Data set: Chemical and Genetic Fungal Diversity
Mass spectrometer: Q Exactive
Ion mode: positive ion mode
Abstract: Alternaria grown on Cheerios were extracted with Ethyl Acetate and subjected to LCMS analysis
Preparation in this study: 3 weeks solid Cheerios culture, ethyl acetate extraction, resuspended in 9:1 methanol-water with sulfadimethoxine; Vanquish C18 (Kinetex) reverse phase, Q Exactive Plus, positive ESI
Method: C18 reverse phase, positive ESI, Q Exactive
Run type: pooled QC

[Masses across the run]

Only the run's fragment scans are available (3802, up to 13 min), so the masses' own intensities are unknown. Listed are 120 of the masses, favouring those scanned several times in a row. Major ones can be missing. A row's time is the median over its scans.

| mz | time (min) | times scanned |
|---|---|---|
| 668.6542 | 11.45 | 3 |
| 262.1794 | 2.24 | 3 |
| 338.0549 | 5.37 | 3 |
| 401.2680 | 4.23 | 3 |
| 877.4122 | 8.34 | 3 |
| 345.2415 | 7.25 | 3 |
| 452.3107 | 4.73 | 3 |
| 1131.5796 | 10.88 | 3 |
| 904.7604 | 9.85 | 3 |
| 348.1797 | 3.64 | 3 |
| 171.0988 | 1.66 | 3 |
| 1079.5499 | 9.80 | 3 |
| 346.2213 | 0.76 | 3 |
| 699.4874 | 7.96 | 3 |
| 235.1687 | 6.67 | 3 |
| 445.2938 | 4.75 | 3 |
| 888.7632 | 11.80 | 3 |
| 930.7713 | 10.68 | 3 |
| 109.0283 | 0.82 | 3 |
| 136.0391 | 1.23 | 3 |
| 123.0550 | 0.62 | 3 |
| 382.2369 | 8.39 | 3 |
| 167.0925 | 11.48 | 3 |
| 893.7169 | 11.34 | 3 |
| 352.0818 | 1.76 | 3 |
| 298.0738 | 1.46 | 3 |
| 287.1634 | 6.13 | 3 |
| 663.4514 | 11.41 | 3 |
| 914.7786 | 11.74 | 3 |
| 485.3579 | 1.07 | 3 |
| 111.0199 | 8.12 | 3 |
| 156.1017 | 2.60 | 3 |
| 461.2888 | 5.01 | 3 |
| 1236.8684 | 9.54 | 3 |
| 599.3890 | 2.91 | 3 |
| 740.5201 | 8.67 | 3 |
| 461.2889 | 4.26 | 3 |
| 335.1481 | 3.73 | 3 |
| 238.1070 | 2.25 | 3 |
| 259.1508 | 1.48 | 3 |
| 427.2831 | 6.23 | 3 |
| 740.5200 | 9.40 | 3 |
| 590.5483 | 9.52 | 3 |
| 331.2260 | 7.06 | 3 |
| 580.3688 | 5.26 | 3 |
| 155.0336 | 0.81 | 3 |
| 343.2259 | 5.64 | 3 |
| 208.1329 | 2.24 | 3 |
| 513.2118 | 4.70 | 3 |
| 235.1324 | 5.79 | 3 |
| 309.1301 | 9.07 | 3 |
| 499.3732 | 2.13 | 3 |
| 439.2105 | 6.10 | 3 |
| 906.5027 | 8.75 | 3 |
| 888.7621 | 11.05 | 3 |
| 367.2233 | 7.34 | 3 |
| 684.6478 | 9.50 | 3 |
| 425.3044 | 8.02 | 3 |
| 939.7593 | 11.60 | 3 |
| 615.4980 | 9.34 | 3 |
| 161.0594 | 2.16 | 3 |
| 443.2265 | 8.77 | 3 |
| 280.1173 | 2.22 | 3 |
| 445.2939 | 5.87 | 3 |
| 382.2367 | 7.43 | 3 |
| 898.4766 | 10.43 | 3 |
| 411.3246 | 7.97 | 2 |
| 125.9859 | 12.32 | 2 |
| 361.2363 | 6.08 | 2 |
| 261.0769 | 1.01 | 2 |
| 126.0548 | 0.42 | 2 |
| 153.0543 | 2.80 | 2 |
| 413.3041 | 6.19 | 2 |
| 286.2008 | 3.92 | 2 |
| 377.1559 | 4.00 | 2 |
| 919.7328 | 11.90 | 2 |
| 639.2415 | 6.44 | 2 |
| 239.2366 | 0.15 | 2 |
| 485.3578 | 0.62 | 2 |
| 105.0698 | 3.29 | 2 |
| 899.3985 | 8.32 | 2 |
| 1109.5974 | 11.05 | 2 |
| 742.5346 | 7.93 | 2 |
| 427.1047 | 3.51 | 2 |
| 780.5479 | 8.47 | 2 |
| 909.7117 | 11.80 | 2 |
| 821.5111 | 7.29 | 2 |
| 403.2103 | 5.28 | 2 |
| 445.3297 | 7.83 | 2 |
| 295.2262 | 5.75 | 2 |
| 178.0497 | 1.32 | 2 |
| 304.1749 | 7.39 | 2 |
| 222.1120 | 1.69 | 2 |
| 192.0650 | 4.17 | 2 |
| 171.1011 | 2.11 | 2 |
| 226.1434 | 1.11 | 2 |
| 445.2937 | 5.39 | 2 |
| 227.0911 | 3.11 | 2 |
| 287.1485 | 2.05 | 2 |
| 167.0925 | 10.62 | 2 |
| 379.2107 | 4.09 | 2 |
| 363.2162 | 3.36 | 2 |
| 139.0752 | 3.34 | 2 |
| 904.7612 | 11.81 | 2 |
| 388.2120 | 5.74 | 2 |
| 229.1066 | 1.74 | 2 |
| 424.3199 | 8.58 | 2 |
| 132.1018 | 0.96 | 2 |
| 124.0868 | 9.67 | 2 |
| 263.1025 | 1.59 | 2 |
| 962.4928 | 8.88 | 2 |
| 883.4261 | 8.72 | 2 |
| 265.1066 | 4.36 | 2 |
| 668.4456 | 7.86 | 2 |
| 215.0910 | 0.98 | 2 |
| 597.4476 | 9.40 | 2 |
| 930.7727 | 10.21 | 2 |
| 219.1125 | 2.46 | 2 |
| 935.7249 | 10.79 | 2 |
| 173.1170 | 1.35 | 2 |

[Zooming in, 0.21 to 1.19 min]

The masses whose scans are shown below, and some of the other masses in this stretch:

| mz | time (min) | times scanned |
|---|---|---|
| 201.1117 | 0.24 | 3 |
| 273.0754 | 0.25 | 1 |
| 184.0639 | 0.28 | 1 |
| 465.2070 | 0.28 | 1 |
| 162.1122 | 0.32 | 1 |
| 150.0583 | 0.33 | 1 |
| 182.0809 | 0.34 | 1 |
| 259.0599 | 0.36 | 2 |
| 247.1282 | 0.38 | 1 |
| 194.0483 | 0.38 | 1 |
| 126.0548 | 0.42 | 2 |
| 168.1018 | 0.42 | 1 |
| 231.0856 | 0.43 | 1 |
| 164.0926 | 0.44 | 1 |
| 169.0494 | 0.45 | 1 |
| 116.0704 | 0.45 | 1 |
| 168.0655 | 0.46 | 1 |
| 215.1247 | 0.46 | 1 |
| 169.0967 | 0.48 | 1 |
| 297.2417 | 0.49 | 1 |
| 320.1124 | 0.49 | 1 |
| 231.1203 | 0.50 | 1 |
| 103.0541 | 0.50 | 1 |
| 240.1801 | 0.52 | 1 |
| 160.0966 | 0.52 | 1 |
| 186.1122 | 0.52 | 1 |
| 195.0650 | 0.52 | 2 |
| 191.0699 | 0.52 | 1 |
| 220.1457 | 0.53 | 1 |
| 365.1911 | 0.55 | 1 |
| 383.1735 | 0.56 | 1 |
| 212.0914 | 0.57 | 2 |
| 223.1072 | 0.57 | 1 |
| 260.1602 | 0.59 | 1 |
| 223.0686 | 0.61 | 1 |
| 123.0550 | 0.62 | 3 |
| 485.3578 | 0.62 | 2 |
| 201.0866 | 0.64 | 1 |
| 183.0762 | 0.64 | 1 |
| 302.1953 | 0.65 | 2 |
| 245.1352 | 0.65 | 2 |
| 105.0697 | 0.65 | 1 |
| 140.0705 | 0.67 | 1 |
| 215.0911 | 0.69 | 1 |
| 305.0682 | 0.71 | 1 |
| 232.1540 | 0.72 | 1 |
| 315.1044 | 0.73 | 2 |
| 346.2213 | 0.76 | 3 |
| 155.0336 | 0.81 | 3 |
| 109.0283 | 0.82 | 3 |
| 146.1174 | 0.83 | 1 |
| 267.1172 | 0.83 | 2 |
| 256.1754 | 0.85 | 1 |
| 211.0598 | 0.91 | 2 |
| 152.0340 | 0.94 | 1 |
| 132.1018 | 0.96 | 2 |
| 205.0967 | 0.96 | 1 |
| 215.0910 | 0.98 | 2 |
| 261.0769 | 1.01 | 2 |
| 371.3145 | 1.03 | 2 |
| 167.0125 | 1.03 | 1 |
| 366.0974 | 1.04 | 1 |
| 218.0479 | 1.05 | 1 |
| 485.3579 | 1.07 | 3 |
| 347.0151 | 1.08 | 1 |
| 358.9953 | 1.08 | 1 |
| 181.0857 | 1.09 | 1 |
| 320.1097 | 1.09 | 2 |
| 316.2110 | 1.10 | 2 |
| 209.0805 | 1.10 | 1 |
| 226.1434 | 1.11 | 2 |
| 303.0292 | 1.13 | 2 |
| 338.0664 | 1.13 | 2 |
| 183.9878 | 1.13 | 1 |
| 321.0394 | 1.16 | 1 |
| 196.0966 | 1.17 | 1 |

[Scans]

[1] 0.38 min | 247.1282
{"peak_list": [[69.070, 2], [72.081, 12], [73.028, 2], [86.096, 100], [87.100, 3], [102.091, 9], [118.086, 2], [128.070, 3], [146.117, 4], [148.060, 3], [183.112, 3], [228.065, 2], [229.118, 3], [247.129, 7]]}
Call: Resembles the [M+H]+ spectrum of Leu-Glu (CC(C)CC(N)C(=O)NC(CCC(=O)O)C(=O)O, m/z 261.1445); the precursor differs by -CH2. 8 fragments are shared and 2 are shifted. Formula C10H18N2O5, [M+H]+. Treat the relationship as a lead only.
Peak formulas, by exact mass: 247.129 precursor; 229.118 C10H17N2O4+; 148.060 C5H10NO4+; 118.086 C5H12NO2+; 86.096 C5H12N+; 72.081 C4H10N+; 69.070 C5H9+

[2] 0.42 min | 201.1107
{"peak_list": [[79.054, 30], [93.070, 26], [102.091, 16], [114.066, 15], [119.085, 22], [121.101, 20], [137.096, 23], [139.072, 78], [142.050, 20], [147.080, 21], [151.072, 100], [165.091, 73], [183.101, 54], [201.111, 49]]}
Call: Likely formula C10H16O4 ([M+H]+, ion C10H17O4+).
Peak formulas, by exact mass: 201.111 precursor; 183.101 C10H15O3+; 165.091 C10H13O2+; 147.080 C10H11O+; 137.096 C9H13O+; 121.101 C9H13+; 119.085 C9H11+; 93.070 C7H9+; 79.054 C6H7+

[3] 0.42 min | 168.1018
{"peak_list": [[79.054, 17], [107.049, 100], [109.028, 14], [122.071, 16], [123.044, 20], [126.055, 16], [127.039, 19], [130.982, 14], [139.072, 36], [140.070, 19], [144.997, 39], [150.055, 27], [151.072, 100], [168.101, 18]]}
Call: The ion is C9H14NO2+.

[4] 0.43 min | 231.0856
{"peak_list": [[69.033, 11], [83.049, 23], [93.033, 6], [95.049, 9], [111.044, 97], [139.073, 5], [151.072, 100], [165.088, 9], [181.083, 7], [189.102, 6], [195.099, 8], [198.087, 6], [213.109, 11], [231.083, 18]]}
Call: Ion formula probably C10H15O6+.
Peak formulas, by exact mass: 231.083 precursor; 111.044 C6H7O2+; 95.049 C6H7O+; 93.033 C6H5O+; 83.049 C5H7O+; 69.033 C4H5O+

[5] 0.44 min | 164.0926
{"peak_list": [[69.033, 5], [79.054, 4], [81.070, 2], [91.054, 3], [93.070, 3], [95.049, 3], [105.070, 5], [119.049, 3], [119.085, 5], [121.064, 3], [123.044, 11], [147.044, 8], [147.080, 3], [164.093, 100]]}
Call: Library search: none. Formula: undetermined. Small ions: 121.064 C8H9O+, 119.085 C9H11+, 105.070 C8H9+, 95.049 C6H7O+, 93.070 C7H9+, 91.054 C7H7+. Commonly read as 91.054 (benzyl or tropylium), though other structures fit.

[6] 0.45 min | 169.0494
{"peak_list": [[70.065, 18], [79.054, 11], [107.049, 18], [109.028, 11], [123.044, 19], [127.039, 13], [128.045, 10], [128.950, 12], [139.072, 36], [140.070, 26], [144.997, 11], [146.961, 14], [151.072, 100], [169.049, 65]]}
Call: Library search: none. Formula: undetermined. Precursor loses C2H2O to 127.039, CH2O2 to 123.044, C2H4O2 to 109.028. Small ions: 127.039 C6H7O3+, 123.044 C7H7O2+, 109.028 C6H5O2+, 107.049 C7H7O+, 79.054 C6H7+.

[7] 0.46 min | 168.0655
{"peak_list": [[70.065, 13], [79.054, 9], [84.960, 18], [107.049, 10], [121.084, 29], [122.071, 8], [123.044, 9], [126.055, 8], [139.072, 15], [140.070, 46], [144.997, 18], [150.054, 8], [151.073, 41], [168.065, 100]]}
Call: Ion formula probably C8H10NO3+.

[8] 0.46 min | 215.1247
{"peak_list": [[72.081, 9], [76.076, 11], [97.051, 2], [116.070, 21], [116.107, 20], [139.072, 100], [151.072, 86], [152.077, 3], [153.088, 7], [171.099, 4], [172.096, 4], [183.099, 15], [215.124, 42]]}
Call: [M+H]+ of C7H14N6O2; best candidate, uncertain: 2-N,4-N-bis(methoxymethyl)-1,3,5-triazine-2,4,6-triamine, COCNc1nc(N)nc(NCOC)n1. Likely class: Triazines.
Peak formulas, by exact mass: 215.124 precursor; 183.099 C6H11N6O+; 76.076 C3H10NO+; 72.081 C4H10N+
Possible structures for C7H14N6O2 [M+H]+ (probability): 2-N,4-N-bis(methoxymethyl)-1,3,5-triazine-2,4,6-triamine, COCNc1nc(N)nc(NCOC)n1 (67%); 2-N,2-N-bis(methoxymethyl)-1,3,5-triazine-2,4,6-triamine, COCN(COC)c1nc(N)nc(N)n1 (10%); something else (23%)

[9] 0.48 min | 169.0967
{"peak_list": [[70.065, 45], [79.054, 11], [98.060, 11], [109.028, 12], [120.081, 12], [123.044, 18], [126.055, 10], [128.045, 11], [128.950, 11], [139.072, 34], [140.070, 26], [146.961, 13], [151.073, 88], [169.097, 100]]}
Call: Ion formula probably C8H13N2O2+.

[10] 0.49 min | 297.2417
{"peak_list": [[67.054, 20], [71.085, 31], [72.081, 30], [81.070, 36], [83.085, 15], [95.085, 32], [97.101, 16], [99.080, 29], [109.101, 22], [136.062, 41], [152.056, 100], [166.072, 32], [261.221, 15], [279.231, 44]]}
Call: The ion is C18H33O3+.
Peak formulas, by exact mass: 279.231 C18H31O2+; 261.221 C18H29O+; 109.101 C8H13+; 99.080 C6H11O+; 97.101 C7H13+; 95.085 C7H11+; 83.085 C6H11+; 81.070 C6H9+; 71.085 C5H11+; 67.054 C5H7+

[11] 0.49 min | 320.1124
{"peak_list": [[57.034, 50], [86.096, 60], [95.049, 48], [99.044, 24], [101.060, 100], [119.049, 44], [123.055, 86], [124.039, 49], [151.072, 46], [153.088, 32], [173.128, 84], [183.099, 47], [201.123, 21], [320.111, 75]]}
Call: The ion is C16H18NO6+. A better scan would help confirm this.
Peak formulas, by exact mass: 320.111 precursor; 124.039 C6H6NO2+; 119.049 C8H7O+; 101.060 C5H9O2+; 99.044 C5H7O2+; 95.049 C6H7O+; 86.096 C5H12N+; 57.034 C3H5O+

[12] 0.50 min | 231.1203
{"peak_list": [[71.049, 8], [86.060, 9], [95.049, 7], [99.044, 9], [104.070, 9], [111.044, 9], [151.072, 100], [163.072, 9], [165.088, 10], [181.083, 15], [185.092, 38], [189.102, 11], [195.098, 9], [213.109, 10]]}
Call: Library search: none. Formula: undetermined. Precursor loses H2O to 213.109. Small ions: 86.060 C4H8NO+.

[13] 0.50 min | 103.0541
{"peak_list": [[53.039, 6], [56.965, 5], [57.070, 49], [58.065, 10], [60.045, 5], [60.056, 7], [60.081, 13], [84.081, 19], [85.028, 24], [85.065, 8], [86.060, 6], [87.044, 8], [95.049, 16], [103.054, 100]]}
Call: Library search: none. Formula: undetermined. Small ions: 53.039 C4H5+.

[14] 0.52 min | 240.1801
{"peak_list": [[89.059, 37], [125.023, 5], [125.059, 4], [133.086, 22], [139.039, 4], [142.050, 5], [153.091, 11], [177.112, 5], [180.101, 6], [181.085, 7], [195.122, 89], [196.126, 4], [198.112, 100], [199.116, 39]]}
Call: Likely formula C10H22O5 ([M+NH4]+, ion C10H26NO5+). Some main peaks are unassigned, so the spectrum may be mixed.

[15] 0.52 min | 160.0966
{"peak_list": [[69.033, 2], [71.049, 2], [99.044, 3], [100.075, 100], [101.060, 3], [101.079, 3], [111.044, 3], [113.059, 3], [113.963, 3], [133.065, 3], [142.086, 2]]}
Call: Likely formula C7H13NO3 ([M+H]+, ion C7H14NO3+).
Peak formulas, by exact mass: 100.075 C5H10NO+

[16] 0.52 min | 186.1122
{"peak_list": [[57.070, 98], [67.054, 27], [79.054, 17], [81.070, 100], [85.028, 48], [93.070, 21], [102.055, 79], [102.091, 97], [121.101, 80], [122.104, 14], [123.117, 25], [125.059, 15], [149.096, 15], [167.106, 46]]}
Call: Likely formula C9H15NO3 ([M+H]+, ion C9H16NO3+).
Peak formulas, by exact mass: 125.059 C7H9O2+; 102.091 C5H12NO+; 102.055 C4H8NO2+; 93.070 C7H9+; 85.028 C4H5O2+; 81.070 C6H9+; 79.054 C6H7+; 67.054 C5H7+; 57.070 C4H9+
Possible structures for C9H15NO3 [M+H]+ (probability): CC(=O)CC(=O)NC(=O)CC(C)C (in silico) (7%); 2-methyl-N-(3-oxobutanoyl)butanamide, CCC(C)C(=O)NC(=O)CC(C)=O (6%); N-(3-oxobutanoyl)pentanamide, CCCCC(=O)NC(=O)CC(C)=O (4%); something else (83%)

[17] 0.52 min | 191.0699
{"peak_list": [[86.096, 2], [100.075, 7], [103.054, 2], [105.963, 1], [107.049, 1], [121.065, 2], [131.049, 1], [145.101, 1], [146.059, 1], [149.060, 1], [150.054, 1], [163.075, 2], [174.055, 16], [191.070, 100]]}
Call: Ion formula probably C11H11O3+. A better scan would help confirm this.

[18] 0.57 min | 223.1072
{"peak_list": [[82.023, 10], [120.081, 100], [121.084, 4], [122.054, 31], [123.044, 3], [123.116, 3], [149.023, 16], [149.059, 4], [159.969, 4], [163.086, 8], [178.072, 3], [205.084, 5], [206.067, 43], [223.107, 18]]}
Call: Likely formula C11H14N2O3 ([M+H]+, ion C11H15N2O3+).
Peak formulas, by exact mass: 223.107 precursor; 163.086 C9H11N2O+; 149.023 C8H5O3+; 120.081 C8H10N+

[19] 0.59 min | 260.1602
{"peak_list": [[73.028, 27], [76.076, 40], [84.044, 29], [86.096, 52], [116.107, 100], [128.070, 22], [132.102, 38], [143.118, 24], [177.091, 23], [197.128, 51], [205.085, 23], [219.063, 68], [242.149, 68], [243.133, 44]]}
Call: Likely formula C11H21N3O4 ([M+H]+, ion C11H22N3O4+). Likely class: Carboxylic acids and derivatives.
Peak formulas, by exact mass: 243.133 C11H19N2O4+; 242.149 C11H20N3O3+; 197.128 C10H17N2O2+; 143.118 C7H15N2O+; 132.102 C6H14NO2+; 128.070 C6H10NO2+; 116.107 C6H14NO+; 86.096 C5H12N+; 84.044 C4H6NO+; 76.076 C3H10NO+; 73.028 C3H5O2+

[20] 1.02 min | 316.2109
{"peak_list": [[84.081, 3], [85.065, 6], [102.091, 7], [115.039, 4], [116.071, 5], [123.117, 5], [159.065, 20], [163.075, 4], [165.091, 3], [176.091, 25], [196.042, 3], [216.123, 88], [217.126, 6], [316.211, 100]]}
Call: [M+H]+ of C16H29NO5; best candidate, uncertain: COC(=O)CCC(=O)OCCN1C(C)(C)CC(O)CC1(C)C.
Peak formulas, by exact mass: 316.211 precursor; 216.123 C10H18NO4+; 176.091 C7H14NO4+; 163.075 C10H11O2+; 159.065 C7H11O4+; 123.117 C9H15+; 116.071 C5H10NO2+; 115.039 C5H7O3+; 102.091 C5H12NO+; 85.065 C5H9O+
Possible structures for C16H29NO5 [M+H]+ (probability): COC(=O)CCC(=O)OCCN1C(C)(C)CC(O)CC1(C)C (63%); C=C(CC(=O)OC)OOCCN1C(C)(C)CC(O)CC1(C)C (6%); COC(=O)CCC(=O)OCCN1C(C)(C)CCC(O)C1(C)C (3%); something else (28%)

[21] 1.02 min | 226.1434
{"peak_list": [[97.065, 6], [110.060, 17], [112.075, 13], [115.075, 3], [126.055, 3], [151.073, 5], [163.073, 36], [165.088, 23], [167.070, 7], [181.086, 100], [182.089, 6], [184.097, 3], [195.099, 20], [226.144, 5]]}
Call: Likely formula C12H19NO3 ([M+H]+, ion C12H20NO3+).
Peak formulas, by exact mass: 226.144 precursor; 181.086 C10H13O3+; 167.070 C9H11O3+; 112.075 C6H10NO+; 110.060 C6H8NO+; 97.065 C6H9O+

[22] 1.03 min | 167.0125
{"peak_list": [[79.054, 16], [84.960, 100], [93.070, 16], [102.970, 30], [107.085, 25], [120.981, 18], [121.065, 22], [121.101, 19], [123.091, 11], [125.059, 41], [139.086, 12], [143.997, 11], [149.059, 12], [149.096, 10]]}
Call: Likely calcium adduct ion: CaC5H7N2O2+.

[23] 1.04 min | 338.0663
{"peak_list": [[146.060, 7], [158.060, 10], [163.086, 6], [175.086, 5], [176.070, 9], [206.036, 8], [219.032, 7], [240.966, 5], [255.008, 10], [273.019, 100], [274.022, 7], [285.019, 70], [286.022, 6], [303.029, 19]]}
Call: Likely formula C12H14Cl2N2O4 ([M+NH4]+, ion C12H18Cl2N3O4+). Likely class: Benzene and substituted derivatives.
Peak formulas, by exact mass: 303.029 C12H13Cl2N2O3+; 285.019 C12H11Cl2N2O2+; 273.019 C11H11Cl2N2O2+; 255.008 C11H9Cl2N2O+; 219.032 C11H8ClN2O+; 206.036 C11H9ClNO+; 176.070 C10H10NO2+; 175.086 C10H11N2O+; 163.086 C9H11N2O+; 158.060 C10H8NO+; 146.060 C9H8NO+
Possible structures for C12H14Cl2N2O4 [M+NH4]+ (probability): NC(=O)c1ccc(C(O)C(CO)NC(=O)C(Cl)Cl)cc1 (18%); O=CNc1ccc(C(O)C(CO)NC(=O)C(Cl)Cl)cc1 (in silico) (12%); something else (70%)

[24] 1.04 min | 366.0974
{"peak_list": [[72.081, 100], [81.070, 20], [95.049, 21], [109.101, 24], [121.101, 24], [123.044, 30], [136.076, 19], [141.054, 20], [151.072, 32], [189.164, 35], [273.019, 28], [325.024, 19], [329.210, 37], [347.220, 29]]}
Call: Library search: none. Formula: undetermined. Small ions: 141.054 C7H9O3+, 136.076 C8H10NO+, 123.044 C7H7O2+, 121.101 C9H13+, 109.101 C8H13+, 95.049 C6H7O+, 81.070 C6H9+, 72.081 C4H10N+. Commonly read as 136.076 (tyrosine immonium), though other structures fit.

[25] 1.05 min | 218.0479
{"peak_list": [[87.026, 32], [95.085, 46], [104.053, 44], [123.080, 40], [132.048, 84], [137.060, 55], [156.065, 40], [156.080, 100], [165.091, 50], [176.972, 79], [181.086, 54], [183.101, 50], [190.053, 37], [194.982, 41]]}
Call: Ion formula probably C8H12NO4S+. A better scan would help confirm this.

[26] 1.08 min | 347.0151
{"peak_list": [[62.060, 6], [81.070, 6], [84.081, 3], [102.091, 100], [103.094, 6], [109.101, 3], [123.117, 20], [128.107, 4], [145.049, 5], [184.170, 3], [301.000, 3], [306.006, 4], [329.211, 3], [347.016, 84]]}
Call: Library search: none. Formula: undetermined. Small ions: 123.117 C9H15+, 102.091 C5H12NO+, 81.070 C6H9+, 62.060 C2H8NO+.

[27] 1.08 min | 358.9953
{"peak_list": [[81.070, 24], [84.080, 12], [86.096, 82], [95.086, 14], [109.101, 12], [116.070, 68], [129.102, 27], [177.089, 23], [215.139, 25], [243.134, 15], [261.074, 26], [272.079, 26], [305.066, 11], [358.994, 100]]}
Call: Elutes with scan 23, and the two masses fit one molecule, C12H14Cl2N2O4, as [M+NH4]+ there and [M+K]+ here. The ion is then C12H14Cl2KN2O4+.
Peak formulas, by exact mass: 358.994 precursor; 129.102 C6H13N2O+; 116.070 C5H10NO2+; 109.101 C8H13+; 95.086 C7H11+; 86.096 C5H12N+; 84.080 C5H10N+; 81.070 C6H9+

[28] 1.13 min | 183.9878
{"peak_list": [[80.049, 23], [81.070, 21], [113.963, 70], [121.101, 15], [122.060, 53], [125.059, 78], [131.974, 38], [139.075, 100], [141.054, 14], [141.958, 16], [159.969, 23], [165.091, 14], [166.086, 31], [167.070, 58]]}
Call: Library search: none. Formula: undetermined.

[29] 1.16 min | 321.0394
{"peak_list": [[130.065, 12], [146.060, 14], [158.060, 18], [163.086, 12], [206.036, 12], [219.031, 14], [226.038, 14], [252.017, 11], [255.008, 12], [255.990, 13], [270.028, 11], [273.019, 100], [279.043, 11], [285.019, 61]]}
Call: Appears at about the same time as scan 23, and the two masses fit one molecule, C12H14Cl2N2O4, as [M+NH4]+ there and [M+H]+ here. [M+H]+ of C12H14Cl2N2O4; a weak lead is NC(=O)c1ccc(C(O)C(CO)NC(=O)C(Cl)Cl)cc1 or something close to it.
Peak formulas, by exact mass: 285.019 C12H11Cl2N2O2+; 273.019 C11H11Cl2N2O2+; 255.008 C11H9Cl2N2O+; 252.017 C9H12Cl2NO3+; 219.031 C11H8ClN2O+; 206.036 C11H9ClNO+; 163.086 C9H11N2O+; 158.060 C10H8NO+; 146.060 C9H8NO+; 130.065 C9H8N+
Possible structures for C12H14Cl2N2O4 [M+H]+ (probability): NC(=O)c1ccc(C(O)C(CO)NC(=O)C(Cl)Cl)cc1 (36%); O=CNc1ccc(C(O)C(CO)NC(=O)C(Cl)Cl)cc1 (in silico) (3%); something else (61%)

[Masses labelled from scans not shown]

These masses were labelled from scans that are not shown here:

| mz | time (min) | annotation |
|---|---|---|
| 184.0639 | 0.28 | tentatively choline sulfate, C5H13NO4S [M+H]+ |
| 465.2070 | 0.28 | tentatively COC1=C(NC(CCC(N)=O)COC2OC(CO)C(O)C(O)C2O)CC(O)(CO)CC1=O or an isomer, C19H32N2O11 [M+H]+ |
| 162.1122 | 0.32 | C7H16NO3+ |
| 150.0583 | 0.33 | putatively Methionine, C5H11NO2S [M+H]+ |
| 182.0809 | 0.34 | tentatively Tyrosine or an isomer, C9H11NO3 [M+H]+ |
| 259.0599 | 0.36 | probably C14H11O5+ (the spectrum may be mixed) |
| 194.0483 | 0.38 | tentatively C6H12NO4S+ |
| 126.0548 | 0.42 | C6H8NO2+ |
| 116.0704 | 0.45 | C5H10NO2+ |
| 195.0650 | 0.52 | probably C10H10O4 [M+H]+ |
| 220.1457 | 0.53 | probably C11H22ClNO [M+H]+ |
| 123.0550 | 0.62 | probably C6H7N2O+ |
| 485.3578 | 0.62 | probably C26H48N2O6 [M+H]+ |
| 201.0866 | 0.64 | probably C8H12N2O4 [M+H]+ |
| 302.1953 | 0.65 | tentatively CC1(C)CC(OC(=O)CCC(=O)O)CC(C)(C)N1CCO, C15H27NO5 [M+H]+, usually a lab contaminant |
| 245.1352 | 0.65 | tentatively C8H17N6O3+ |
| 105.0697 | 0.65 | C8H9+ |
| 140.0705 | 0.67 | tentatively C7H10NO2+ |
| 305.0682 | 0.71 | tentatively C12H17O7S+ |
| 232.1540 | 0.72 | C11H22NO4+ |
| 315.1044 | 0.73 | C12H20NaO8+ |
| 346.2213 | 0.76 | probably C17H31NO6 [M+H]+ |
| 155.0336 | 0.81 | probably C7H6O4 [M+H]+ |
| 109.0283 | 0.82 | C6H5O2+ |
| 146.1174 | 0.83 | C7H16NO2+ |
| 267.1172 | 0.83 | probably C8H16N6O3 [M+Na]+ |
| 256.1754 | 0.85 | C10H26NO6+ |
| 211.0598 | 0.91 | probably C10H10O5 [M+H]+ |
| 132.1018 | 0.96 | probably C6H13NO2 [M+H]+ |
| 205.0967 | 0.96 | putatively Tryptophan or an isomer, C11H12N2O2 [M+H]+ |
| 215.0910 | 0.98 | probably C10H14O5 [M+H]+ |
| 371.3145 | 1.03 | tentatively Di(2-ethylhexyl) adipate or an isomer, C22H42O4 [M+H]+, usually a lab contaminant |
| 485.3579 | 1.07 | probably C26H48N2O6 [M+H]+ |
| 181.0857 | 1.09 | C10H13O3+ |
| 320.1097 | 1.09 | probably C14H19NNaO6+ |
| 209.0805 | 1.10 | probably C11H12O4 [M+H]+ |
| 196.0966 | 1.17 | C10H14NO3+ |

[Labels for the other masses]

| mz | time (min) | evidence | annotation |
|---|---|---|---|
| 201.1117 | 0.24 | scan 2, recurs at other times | probably C10H16O4 [M+H]+ (perhaps background, or a peak's tail) |
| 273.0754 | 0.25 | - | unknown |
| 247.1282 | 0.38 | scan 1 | probably C10H18N2O5 [M+H]+ |
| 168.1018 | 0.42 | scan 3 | probably C9H14NO2+ |
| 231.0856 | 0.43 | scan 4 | tentatively C10H15O6+ |
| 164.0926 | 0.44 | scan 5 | unknown |
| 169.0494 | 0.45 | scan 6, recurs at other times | unknown (perhaps background, or a peak's tail) |
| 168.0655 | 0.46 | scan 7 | tentatively C8H10NO3+ |
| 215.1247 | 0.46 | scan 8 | tentatively 2-N,4-N-bis(methoxymethyl)-1,3,5-triazine-2,4,6-triamine, C7H14N6O2 [M+H]+, usually a lab contaminant |
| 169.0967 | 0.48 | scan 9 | tentatively C8H13N2O2+ |
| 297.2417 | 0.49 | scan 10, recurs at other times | C18H33O3+ (perhaps background, or a peak's tail) |
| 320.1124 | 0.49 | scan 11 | probably C16H18NO6+ |
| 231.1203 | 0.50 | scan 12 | unknown |
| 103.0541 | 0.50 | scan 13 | unknown |
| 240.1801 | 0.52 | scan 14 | probably C10H22O5 [M+NH4]+ (the spectrum may be mixed) |
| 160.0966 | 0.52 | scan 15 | probably C7H13NO3 [M+H]+ |
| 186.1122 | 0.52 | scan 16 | probably C9H15NO3 [M+H]+ |
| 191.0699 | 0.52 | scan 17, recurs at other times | tentatively C11H11O3+ (perhaps background, or a peak's tail) |
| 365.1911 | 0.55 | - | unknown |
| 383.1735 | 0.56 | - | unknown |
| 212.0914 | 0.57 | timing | probably [M+NH4]+ of the molecule that gives 195.0650 (C10H10O4) |
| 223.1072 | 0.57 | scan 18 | probably C11H14N2O3 [M+H]+ |
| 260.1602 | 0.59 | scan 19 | probably C11H21N3O4 [M+H]+ |
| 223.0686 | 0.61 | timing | probably [M+Na]+ of the molecule that gives 201.0866 (C8H12N2O4) |
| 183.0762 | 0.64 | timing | probably [M+H-H2O]+ of the molecule that gives 201.0866 (C8H12N2O4) |
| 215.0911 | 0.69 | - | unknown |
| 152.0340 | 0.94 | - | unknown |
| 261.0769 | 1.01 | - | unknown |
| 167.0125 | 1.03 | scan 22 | probably a calcium adduct ion |
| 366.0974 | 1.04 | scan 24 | unknown |
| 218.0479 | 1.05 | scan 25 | tentatively C8H12NO4S+ |
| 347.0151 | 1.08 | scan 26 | unknown |
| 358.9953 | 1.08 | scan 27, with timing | probably [M+K]+ of the molecule that gives 321.0394 (tentatively NC(=O)c1ccc(C(O)C(CO)NC(=O)C(Cl)Cl)cc1 or an isomer) |
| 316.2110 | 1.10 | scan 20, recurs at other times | tentatively COC(=O)CCC(=O)OCCN1C(C)(C)CC(O)CC1(C)C, C16H29NO5 [M+H]+, usually a lab contaminant (perhaps background, or a peak's tail) |
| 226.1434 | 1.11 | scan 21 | probably C12H19NO3 [M+H]+ |
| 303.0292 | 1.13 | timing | probably [M+H-H2O]+ of the molecule that gives 321.0394 (tentatively NC(=O)c1ccc(C(O)C(CO)NC(=O)C(Cl)Cl)cc1 or an isomer) |
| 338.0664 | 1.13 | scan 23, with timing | probably [M+NH4]+ of the molecule that gives 321.0394 (tentatively NC(=O)c1ccc(C(O)C(CO)NC(=O)C(Cl)Cl)cc1 or an isomer) |
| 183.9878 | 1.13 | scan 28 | unknown |
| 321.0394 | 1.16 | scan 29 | tentatively NC(=O)c1ccc(C(O)C(CO)NC(=O)C(Cl)Cl)cc1 or an isomer, C12H14Cl2N2O4 [M+H]+ |

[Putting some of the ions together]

- At 0.52 min, 2 masses probably come from one molecule, C10H10O4: 195.0650 [M+H]+ and 212.0914 [M+NH4]+.
- At 0.64 min, 3 masses probably come from one molecule, C8H12N2O4: 201.0866 [M+H]+, 223.0686 [M+Na]+ and 183.0762 [M+H-H2O]+.
- At 1.16 min, 4 masses probably come from one molecule, tentatively NC(=O)c1ccc(C(O)C(CO)NC(=O)C(Cl)Cl)cc1 or an isomer (C12H14Cl2N2O4): 321.0394 [M+H]+, 338.0664 [M+NH4]+, 358.9953 [M+K]+ and 303.0292 [M+H-H2O]+.